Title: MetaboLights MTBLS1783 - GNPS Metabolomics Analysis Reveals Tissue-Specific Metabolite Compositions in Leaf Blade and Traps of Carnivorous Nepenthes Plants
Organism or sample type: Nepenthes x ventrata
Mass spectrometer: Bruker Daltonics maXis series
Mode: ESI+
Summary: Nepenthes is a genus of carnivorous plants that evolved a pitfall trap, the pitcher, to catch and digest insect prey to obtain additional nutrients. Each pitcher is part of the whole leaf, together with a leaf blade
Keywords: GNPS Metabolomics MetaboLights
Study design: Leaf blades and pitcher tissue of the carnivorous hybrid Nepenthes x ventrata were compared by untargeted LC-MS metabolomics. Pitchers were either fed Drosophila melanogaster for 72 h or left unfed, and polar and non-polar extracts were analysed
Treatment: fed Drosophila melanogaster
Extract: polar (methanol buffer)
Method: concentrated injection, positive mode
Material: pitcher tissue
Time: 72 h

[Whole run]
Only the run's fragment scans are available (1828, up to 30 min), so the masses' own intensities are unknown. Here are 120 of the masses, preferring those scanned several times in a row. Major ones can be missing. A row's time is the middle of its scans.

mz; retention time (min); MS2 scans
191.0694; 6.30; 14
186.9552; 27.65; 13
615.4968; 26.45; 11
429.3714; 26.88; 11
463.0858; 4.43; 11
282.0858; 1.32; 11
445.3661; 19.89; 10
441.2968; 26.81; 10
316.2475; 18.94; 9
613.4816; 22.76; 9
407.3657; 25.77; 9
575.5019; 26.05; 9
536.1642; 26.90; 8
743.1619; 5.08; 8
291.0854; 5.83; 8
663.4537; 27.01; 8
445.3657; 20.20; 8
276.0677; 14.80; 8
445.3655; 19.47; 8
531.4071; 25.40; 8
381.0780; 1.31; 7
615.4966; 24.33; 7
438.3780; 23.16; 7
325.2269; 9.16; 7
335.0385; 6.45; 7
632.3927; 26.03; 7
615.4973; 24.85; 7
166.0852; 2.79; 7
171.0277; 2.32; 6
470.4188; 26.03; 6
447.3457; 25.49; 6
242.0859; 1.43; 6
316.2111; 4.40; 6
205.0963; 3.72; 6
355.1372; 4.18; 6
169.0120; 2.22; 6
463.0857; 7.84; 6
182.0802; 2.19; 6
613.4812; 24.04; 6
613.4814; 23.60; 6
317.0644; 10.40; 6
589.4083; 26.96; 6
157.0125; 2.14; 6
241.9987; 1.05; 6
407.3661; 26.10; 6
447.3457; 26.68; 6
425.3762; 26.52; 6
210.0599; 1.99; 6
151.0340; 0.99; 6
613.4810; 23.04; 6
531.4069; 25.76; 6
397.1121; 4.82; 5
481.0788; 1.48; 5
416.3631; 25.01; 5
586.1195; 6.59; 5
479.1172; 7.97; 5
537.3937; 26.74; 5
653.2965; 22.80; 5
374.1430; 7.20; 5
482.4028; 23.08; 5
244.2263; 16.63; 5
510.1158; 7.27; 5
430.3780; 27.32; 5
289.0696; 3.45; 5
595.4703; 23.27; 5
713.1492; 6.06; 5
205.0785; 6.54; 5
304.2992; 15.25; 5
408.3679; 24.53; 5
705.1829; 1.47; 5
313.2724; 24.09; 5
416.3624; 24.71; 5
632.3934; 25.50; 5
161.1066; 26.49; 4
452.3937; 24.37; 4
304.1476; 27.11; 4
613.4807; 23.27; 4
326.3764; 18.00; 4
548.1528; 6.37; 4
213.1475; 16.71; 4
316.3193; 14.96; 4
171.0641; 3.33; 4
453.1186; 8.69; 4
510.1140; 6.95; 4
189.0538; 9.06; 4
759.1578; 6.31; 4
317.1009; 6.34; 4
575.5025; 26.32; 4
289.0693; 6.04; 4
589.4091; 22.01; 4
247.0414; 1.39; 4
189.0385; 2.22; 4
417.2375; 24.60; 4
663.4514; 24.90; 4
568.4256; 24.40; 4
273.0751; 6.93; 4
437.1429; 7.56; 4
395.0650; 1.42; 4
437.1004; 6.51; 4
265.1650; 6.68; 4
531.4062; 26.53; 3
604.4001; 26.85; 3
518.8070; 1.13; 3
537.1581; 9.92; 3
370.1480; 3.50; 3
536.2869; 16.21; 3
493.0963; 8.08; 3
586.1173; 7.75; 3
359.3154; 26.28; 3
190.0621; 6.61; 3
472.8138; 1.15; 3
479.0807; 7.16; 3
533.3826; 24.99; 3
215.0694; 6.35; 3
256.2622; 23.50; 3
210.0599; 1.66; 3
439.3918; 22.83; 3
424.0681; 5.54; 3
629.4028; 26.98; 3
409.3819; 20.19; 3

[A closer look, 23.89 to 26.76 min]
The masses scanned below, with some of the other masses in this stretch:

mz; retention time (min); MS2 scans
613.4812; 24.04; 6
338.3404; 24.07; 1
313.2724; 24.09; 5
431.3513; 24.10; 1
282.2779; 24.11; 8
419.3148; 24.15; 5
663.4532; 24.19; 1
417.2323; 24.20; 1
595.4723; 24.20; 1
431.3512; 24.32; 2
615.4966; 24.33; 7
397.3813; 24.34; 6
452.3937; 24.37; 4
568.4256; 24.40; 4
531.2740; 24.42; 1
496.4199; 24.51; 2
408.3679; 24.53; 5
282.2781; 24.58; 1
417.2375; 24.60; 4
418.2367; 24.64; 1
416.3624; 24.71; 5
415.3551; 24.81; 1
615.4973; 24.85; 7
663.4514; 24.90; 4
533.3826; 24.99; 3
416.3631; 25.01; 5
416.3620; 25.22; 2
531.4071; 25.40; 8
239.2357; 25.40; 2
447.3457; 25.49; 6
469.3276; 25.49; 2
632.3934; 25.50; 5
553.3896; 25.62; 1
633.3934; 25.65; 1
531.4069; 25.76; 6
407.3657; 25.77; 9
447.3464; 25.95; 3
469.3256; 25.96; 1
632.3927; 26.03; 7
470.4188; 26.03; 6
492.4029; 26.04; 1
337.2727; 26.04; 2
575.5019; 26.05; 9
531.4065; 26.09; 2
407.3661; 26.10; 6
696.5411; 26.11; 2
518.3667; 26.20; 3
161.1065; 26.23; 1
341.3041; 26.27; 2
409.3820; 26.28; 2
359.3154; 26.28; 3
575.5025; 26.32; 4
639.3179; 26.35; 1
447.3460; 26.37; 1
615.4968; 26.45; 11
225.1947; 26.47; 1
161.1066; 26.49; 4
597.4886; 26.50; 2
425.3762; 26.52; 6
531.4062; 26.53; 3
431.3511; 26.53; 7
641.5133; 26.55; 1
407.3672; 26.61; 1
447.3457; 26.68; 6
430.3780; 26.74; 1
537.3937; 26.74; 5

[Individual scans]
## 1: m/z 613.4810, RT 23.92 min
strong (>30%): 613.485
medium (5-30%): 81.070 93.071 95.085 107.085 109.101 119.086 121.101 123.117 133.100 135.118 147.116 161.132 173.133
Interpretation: The ion is C39H65O5+. Class: Glycerolipids. A better scan would help confirm this.
Annotated peaks:
- 81.070 C6H9+
- 93.071 C7H9+
- 95.085 C7H11+
- 107.085 C8H11+
- 109.101 C8H13+
- 119.086 C9H11+
- 121.101 C9H13+
- 123.117 C9H15+
- 133.100 C10H13+
- 147.116 C11H15+
- 161.132 C12H17+
- 173.133 C13H17+
- 613.485 C39H65O5+ precursor

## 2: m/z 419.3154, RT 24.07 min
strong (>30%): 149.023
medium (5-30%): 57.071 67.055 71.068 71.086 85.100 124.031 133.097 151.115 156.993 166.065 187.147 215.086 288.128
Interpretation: C26H43O4+; most likely C26H42O4 as [M+H]+. No structure assigned. Class: Benzene and substituted derivatives.
Structure candidates for C26H42O4 [M+H]+, most likely first:
- Diisononyl phthalate, CC(C)CCCCCCOC(=O)c1ccccc1C(=O)OCCCCCCC(C)C: 0.07
- Octyl decyl phthalate, CCCCCCCCCCOC(=O)c1ccccc1C(=O)OCCCCCCCC: 0.05
- other: 0.88
Annotated peaks:
- 57.071 C4H9+
- 67.055 C5H7+
- 71.086 C5H11+
- 85.100 C6H13+
- 149.023 C8H5O3+
- 187.147 C14H19+

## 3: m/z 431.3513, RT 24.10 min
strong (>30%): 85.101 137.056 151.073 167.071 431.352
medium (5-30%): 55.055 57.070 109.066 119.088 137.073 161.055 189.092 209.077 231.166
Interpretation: Best ion formula, uncertain: C28H47O3+.

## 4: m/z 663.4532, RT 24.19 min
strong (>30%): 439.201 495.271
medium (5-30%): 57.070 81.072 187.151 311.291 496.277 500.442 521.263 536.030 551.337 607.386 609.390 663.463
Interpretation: C42H64O4P+; most likely C42H63O4P as [M+H]+. No structure assigned. Some main peaks are unassigned, so the spectrum may be mixed.

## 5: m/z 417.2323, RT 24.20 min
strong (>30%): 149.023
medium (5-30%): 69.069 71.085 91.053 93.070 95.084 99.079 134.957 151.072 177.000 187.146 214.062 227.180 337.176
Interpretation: Low-mass fragments fit 93.070 C7H9+, 71.085 C5H11+, 69.069 C5H9+. No formula scored well. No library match.

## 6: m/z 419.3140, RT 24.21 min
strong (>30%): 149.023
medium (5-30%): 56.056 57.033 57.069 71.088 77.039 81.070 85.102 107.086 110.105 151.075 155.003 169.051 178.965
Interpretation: Best ion formula, uncertain: C26H43O4+. Class: Benzene and substituted derivatives.
Structure candidates for C26H42O4 [M+H]+, most likely first:
- Maxacalcitol, C=C1C(=CC=C2CCCC3(C)C2CCC3C(C)OCCC(C)(C)O)CC(O)CC1O: 0.09
- Diisononyl phthalate, CC(C)CCCCCCOC(=O)c1ccccc1C(=O)OCCCCCCC(C)C: 0.05
- bis(4,6-dimethylheptyl) benzene-1,2-dicarboxylate, CC(C)CC(C)CCCOC(=O)c1ccccc1C(=O)OCCCC(C)CC(C)C: 0.04
- other: 0.82
Annotated peaks:
- 57.033 C3H5O+
- 57.069 C4H9+
- 77.039 C6H5+
- 81.070 C6H9+
- 107.086 C8H11+
- 149.023 C8H5O3+
- 151.075 C9H11O2+

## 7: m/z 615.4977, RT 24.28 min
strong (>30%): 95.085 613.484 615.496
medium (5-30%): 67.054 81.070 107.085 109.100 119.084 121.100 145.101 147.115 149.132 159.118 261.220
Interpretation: The ion is C39H67O5+. Class: Glycerolipids.
Annotated peaks:
- 67.054 C5H7+
- 81.070 C6H9+
- 95.085 C7H11+
- 107.085 C8H11+
- 109.100 C8H13+
- 119.084 C9H11+
- 121.100 C9H13+
- 145.101 C11H13+
- 147.115 C11H15+
- 149.132 C11H17+
- 159.118 C12H15+
- 261.220 C18H29O+
- 615.496 C39H67O5+ precursor

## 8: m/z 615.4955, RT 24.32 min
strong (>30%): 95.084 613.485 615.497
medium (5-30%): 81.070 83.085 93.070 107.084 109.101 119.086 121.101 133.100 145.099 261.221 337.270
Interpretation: The ion is C39H67O5+.
Annotated peaks:
- 81.070 C6H9+
- 83.085 C6H11+
- 93.070 C7H9+
- 95.084 C7H11+
- 107.084 C8H11+
- 109.101 C8H13+
- 119.086 C9H11+
- 121.101 C9H13+
- 133.100 C10H13+
- 261.221 C18H29O+
- 615.497 C39H67O5+ precursor

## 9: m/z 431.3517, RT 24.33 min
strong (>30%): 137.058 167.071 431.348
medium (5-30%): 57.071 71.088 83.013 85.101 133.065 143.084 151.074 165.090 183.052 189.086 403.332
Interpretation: Best ion formula, uncertain: C28H47O3+.

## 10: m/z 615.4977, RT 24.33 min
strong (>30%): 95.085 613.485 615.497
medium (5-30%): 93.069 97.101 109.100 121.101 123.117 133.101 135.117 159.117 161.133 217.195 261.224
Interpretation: Best ion formula, uncertain: C39H67O5+.
Annotated peaks:
- 93.069 C7H9+
- 95.085 C7H11+
- 97.101 C7H13+
- 109.100 C8H13+
- 121.101 C9H13+
- 123.117 C9H15+
- 133.101 C10H13+
- 135.117 C10H15+
- 159.117 C12H15+
- 161.133 C12H17+
- 217.195 C16H25+
- 615.497 C39H67O5+ precursor

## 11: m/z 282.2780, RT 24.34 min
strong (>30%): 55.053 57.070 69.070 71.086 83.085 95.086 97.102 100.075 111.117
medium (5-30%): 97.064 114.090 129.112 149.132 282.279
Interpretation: C18H36NO+; most likely C18H35NO as [M+H]+. No structure assigned.
Annotated peaks:
- 55.053 C4H7+
- 57.070 C4H9+
- 69.070 C5H9+
- 71.086 C5H11+
- 83.085 C6H11+
- 95.086 C7H11+
- 97.064 C6H9O+
- 97.102 C7H13+
- 100.075 C5H10NO+
- 111.117 C8H15+
- 114.090 C6H12NO+
- 149.132 C11H17+
- 282.279 C18H36NO+ precursor

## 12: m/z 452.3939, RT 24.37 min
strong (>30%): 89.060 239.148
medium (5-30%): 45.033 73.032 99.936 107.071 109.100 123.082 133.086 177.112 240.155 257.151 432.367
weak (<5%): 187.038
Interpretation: Best ion formula, uncertain: C24H54NO6+. A better scan would help confirm this.
Structure candidates for C24H50O6 [M+NH4]+, most likely first:
- CCCCCCCCCCCCCCOCCOCCOCCOCCOCCO: 0.24
- other: 0.76
Annotated peaks:
- 45.033 C2H5O+
- 109.100 C8H13+
- 239.148 C10H23O6+

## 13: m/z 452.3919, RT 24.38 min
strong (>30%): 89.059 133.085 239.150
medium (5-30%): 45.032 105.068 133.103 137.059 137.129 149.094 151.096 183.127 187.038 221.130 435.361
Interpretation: Best ion formula, uncertain: C24H54NO6+. A better scan would help confirm this.
Structure candidates for C24H50O6 [M+NH4]+, most likely first:
- CCCCCCCCCCCCCCOCCOCCOCCOCCOCCO: 0.24
- other: 0.76
Annotated peaks:
- 45.032 C2H5O+
- 137.059 C8H9O2+
- 151.096 C6H15O4+

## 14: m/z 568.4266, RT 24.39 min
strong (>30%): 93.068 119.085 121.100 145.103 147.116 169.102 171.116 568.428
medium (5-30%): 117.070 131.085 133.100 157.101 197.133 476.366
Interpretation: Low-mass fragments fit 169.102 C13H13+, 157.101 C12H13+, 131.085 C10H11+, 119.085 C9H11+, 117.070 C9H9+. No formula scored well. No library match.

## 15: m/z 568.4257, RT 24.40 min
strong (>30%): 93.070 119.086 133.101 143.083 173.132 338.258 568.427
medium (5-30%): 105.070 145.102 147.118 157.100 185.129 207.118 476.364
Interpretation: Low-mass fragments fit 145.102 C11H13+, 133.101 C10H13+, 119.086 C9H11+, 105.070 C8H9+, 93.070 C7H9+. No formula scored well. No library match.

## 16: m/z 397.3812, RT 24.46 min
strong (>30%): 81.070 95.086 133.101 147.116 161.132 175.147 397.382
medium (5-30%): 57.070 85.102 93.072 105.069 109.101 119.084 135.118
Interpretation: Best ion formula, uncertain: C29H49+. Class: Steroids and steroid derivatives.
Structure candidates for C29H48 [M+H]+, most likely first:
- C=C1C(=CC=C2CCCC3(C)C2CCC3C(C)CCCC(C)C)CC(C)CC1C: 0.06
- CC(C)C(C)C=CCC(C)C1CCC2C3CC=C4CCCCC4(C)C3CCC12C: 0.05
- C=CC(CCC(C)C1CCC2C3CC=C4CCCCC4(C)C3CCC12C)C(C)C: 0.04
- other: 0.85
Annotated peaks:
- 57.070 C4H9+
- 81.070 C6H9+
- 85.102 C6H13+
- 95.086 C7H11+
- 105.069 C8H9+
- 109.101 C8H13+
- 133.101 C10H13+
- 147.116 C11H15+
- 161.132 C12H17+
- 175.147 C13H19+
- 397.382 C29H49+ precursor

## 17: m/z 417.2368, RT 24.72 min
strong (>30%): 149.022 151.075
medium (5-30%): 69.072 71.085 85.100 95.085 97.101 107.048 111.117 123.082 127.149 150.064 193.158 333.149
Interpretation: Best ion formula, uncertain: C23H33N2O5+. A better scan would help confirm this.
Annotated peaks:
- 71.085 C5H11+
- 85.100 C6H13+
- 95.085 C7H11+
- 97.101 C7H13+
- 107.048 C7H7O+
- 111.117 C8H15+
- 127.149 C9H19+
- 149.022 C8H5O3+
- 151.075 C9H11O2+
- 193.158 C13H21O+

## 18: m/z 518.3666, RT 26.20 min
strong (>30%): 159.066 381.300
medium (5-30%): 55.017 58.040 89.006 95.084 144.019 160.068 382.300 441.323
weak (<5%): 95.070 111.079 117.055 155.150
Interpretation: Tentatively 2,3-diacetyloxypropyl 9-acetyloxyoctadecanoate, CCCCCCCCCC(CCCCCCCC(=O)OCC(COC(C)=O)OC(C)=O)OC(C)=O or a related isomer (C27H48O8, [M+NH4]+).
Annotated peaks:
- 55.017 C3H3O+
- 95.084 C7H11+
- 111.079 C7H11O+
- 117.055 C5H9O3+
- 159.066 C7H11O4+
- 381.300 C23H41O4+
- 441.323 C25H45O6+ (loss of C2H7NO2)

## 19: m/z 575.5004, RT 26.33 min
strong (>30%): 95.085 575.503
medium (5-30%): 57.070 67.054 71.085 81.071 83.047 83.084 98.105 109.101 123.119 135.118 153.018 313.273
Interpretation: Best ion formula, uncertain: C37H67O4+.
Annotated peaks:
- 57.070 C4H9+
- 67.054 C5H7+
- 71.085 C5H11+
- 81.071 C6H9+
- 95.085 C7H11+
- 109.101 C8H13+
- 153.018 C7H5O4+
- 313.273 C19H37O3+
- 575.503 C37H67O4+ precursor

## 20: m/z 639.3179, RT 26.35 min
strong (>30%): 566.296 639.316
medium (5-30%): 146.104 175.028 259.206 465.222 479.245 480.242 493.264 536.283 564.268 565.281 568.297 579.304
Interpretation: Best ion formula, uncertain: C37H43N4O6+. A better scan would help confirm this.
Structure candidates for C37H42N4O6 [M+H]+, most likely first:
- C=Cc1c(C)c2cc3nc(c(CC(=O)OC)c4nc(cc5[nH]c(cc1[nH]2)c(C)c5CC)C(C)=C4C(=O)OC)C(CCC(=O)OC)C3C: 0.17
- CCC1=C(C)c2cc3[nH]c(cc4nc(c5c6[nH]c(cc1n2)c(C)c6=C(O)C5(C)C(=O)OC)C(CCC(=O)OC)C4C)c(C)c3=C(C)O: 0.10
- C=CC1=C(C)c2cc3[nH]c(c(CC(=O)OC)c4nc(cc5[nH]c(cc1n2)c(C)c5CC)C(C)=C4C(=O)OC)C(CCC(=O)OC)C3C: 0.08
- other: 0.65
Annotated peaks:
- 259.206 C18H27O+
- 465.222 C35H29O+
- 480.242 C34H30N3+
- 493.264 C36H33N2+
- 565.281 C34H37N4O4+ (loss of C3H6O2)
- 566.296 C35H40N3O4+ (loss of C2H3NO2)
- 639.316 C37H43N4O6+ precursor

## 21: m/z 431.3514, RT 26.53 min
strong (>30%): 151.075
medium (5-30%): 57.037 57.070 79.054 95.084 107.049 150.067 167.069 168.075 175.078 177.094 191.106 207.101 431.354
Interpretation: Best ion formula, uncertain: C28H47O3+.
Annotated peaks:
- 57.070 C4H9+
- 79.054 C6H7+
- 95.084 C7H11+
- 107.049 C7H7O+
- 151.075 C9H11O2+
- 167.069 C9H11O3+
- 191.106 C12H15O2+
- 207.101 C12H15O3+
- 431.354 C28H47O3+ precursor

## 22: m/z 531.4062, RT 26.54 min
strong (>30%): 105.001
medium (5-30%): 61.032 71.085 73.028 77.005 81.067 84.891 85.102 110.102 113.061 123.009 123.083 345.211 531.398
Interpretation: Tentatively Didodecyl 3,3'-sulphinylbispropionate, CCCCCCCCCCCCOC(=O)CC[S+]([O-])CCC(=O)OCCCCCCCCCCCC or a related isomer (C30H58O5S, [M+H]+).
Annotated peaks:
- 71.085 C5H11+
- 73.028 C3H5O2+
- 77.005 C2H5OS+
- 85.102 C6H13+
- 105.001 C3H5O2S+
- 113.061 C6H9O2+
- 345.211 C18H33O4S+

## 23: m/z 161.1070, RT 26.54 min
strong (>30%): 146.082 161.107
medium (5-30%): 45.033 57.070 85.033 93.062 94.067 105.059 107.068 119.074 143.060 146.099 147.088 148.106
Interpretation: Best ion formula, uncertain: C10H13N2+. A better scan would help confirm this. Some main peaks are unassigned, so the spectrum may be mixed.

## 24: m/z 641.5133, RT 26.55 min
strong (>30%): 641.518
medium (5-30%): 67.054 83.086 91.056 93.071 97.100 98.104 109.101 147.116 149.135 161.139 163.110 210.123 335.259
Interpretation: Best ion formula, uncertain: C41H69O5+.

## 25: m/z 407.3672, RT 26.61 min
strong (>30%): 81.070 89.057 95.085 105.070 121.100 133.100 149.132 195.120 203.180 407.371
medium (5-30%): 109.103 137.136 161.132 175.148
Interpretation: Ranked ion formulas (unconfirmed): C30H47+ 0.59. If C30H47+: fragment formulas: 203.180 C15H23+, 175.148 C13H19+, 161.132 C12H17+, 149.132 C11H17+, 133.100 C10H13+, 121.100 C9H13+, 105.070 C8H9+, 95.085 C7H11+, 81.070 C6H9+. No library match.

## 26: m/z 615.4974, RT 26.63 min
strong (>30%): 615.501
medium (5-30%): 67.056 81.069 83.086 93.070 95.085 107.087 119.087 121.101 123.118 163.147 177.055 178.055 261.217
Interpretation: Best ion formula, uncertain: C39H67O5+.
Annotated peaks:
- 81.069 C6H9+
- 83.086 C6H11+
- 93.070 C7H9+
- 95.085 C7H11+
- 107.087 C8H11+
- 121.101 C9H13+
- 123.118 C9H15+
- 163.147 C12H19+
- 177.055 C10H9O3+
- 615.501 C39H67O5+ precursor

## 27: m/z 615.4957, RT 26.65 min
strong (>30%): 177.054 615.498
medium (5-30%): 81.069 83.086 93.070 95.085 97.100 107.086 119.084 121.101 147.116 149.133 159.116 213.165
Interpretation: Best ion formula, uncertain: C39H67O5+.
Annotated peaks:
- 81.069 C6H9+
- 83.086 C6H11+
- 93.070 C7H9+
- 95.085 C7H11+
- 97.100 C7H13+
- 107.086 C8H11+
- 121.101 C9H13+
- 147.116 C11H15+
- 149.133 C11H17+
- 159.116 C12H15+
- 177.054 C10H9O3+
- 615.498 C39H67O5+ precursor

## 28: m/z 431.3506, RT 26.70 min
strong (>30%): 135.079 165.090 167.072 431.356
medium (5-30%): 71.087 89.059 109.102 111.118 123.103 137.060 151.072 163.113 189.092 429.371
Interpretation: Best ion formula, uncertain: C28H47O3+.

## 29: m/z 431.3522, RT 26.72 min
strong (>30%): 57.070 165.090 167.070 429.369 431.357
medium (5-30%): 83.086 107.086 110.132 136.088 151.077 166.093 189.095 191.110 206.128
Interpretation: Best ion formula, uncertain: C28H47O3+.
Annotated peaks:
- 57.070 C4H9+
- 83.086 C6H11+
- 107.086 C8H11+
- 165.090 C10H13O2+
- 167.070 C9H11O3+

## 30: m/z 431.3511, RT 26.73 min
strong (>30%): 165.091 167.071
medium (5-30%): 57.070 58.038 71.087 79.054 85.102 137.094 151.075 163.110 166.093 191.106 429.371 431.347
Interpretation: Best ion formula, uncertain: C28H47O3+.
Annotated peaks:
- 57.070 C4H9+
- 71.087 C5H11+
- 79.054 C6H7+
- 85.102 C6H13+
- 151.075 C9H11O2+
- 163.110 C11H15O+
- 165.091 C10H13O2+
- 167.071 C9H11O3+
- 191.106 C12H15O2+
- 431.347 C28H47O3+ precursor

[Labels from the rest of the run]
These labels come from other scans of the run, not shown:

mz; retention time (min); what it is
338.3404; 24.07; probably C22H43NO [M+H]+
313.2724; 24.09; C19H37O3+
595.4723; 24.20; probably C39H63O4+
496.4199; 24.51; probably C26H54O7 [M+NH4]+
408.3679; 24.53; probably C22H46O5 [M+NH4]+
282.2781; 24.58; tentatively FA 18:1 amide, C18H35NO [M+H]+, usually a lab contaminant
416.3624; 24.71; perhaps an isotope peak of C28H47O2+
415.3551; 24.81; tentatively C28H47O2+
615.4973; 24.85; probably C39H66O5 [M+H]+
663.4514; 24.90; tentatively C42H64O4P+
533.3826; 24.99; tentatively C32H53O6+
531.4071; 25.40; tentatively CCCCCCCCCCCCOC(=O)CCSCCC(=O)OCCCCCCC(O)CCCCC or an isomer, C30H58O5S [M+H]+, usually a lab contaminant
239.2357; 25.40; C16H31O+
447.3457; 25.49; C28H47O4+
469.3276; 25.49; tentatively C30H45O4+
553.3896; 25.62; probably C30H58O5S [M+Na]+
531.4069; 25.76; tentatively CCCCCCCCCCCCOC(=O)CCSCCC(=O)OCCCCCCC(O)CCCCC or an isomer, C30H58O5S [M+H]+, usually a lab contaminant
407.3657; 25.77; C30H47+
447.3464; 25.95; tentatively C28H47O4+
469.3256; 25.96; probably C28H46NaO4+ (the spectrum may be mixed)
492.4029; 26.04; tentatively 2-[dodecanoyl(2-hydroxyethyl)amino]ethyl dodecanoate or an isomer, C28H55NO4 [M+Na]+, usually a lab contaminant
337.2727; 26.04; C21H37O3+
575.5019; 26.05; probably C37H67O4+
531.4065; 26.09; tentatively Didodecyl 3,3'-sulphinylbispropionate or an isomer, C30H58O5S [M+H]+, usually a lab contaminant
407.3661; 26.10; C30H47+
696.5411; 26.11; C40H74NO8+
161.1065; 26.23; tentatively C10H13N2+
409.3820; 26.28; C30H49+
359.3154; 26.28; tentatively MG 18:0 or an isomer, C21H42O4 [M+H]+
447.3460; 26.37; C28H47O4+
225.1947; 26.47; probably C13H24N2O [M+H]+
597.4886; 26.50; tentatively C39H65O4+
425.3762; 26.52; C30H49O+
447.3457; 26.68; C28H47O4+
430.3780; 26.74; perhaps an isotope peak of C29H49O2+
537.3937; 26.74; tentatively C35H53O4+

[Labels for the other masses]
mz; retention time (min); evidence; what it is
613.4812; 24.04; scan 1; probably C39H65O5+
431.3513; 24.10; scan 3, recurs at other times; tentatively C28H47O3+ (perhaps background, or a peak's tail)
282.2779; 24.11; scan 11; probably C18H35NO [M+H]+
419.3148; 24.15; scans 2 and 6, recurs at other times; probably C26H42O4 [M+H]+ (perhaps background, or a peak's tail)
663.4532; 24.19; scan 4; probably C42H63O4P [M+H]+ (the spectrum may be mixed)
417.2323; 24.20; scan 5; unknown
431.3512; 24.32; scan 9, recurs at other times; tentatively C28H47O3+ (perhaps background, or a peak's tail)
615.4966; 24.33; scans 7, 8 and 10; C39H67O5+
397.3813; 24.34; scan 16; tentatively C29H49+
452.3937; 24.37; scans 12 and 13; tentatively C24H54NO6+
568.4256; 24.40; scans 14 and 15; unknown
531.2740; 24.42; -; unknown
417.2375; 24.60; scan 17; tentatively C23H33N2O5+
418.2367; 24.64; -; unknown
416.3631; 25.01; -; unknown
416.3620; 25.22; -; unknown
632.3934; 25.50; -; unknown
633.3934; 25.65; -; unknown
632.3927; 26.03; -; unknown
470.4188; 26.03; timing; probably [M+H]+ of the molecule that gives 492.4029 (C28H55NO4), usually a lab contaminant
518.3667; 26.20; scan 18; tentatively 2,3-diacetyloxypropyl 9-acetyloxyoctadecanoate or an isomer, C27H48O8 [M+NH4]+
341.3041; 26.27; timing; probably [M+H-H2O]+ of the molecule that gives 359.3154 (tentatively MG 18:0 or an isomer)
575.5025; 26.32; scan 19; tentatively C37H67O4+
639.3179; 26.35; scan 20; tentatively C37H43N4O6+
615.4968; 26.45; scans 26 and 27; tentatively C39H67O5+
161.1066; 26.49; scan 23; tentatively C10H13N2+ (the spectrum may be mixed)
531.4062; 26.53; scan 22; tentatively Didodecyl 3,3'-sulphinylbispropionate or an isomer, C30H58O5S [M+H]+, usually a lab contaminant
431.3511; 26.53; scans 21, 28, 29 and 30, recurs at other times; tentatively C28H47O3+ (perhaps background, or a peak's tail)
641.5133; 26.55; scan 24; tentatively C41H69O5+
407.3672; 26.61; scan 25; unknown

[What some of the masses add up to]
- At 26.04 min, 2 masses probably come from one molecule, tentatively 2-[dodecanoyl(2-hydroxyethyl)amino]ethyl dodecanoate or an isomer (C28H55NO4), usually a lab contaminant: 492.4029 [M+Na]+ and 470.4188 [M+H]+.
- At 26.28 min, 2 masses probably come from one molecule, tentatively MG 18:0 or an isomer (C21H42O4): 359.3154 [M+H]+ and 341.3041 [M+H-H2O]+.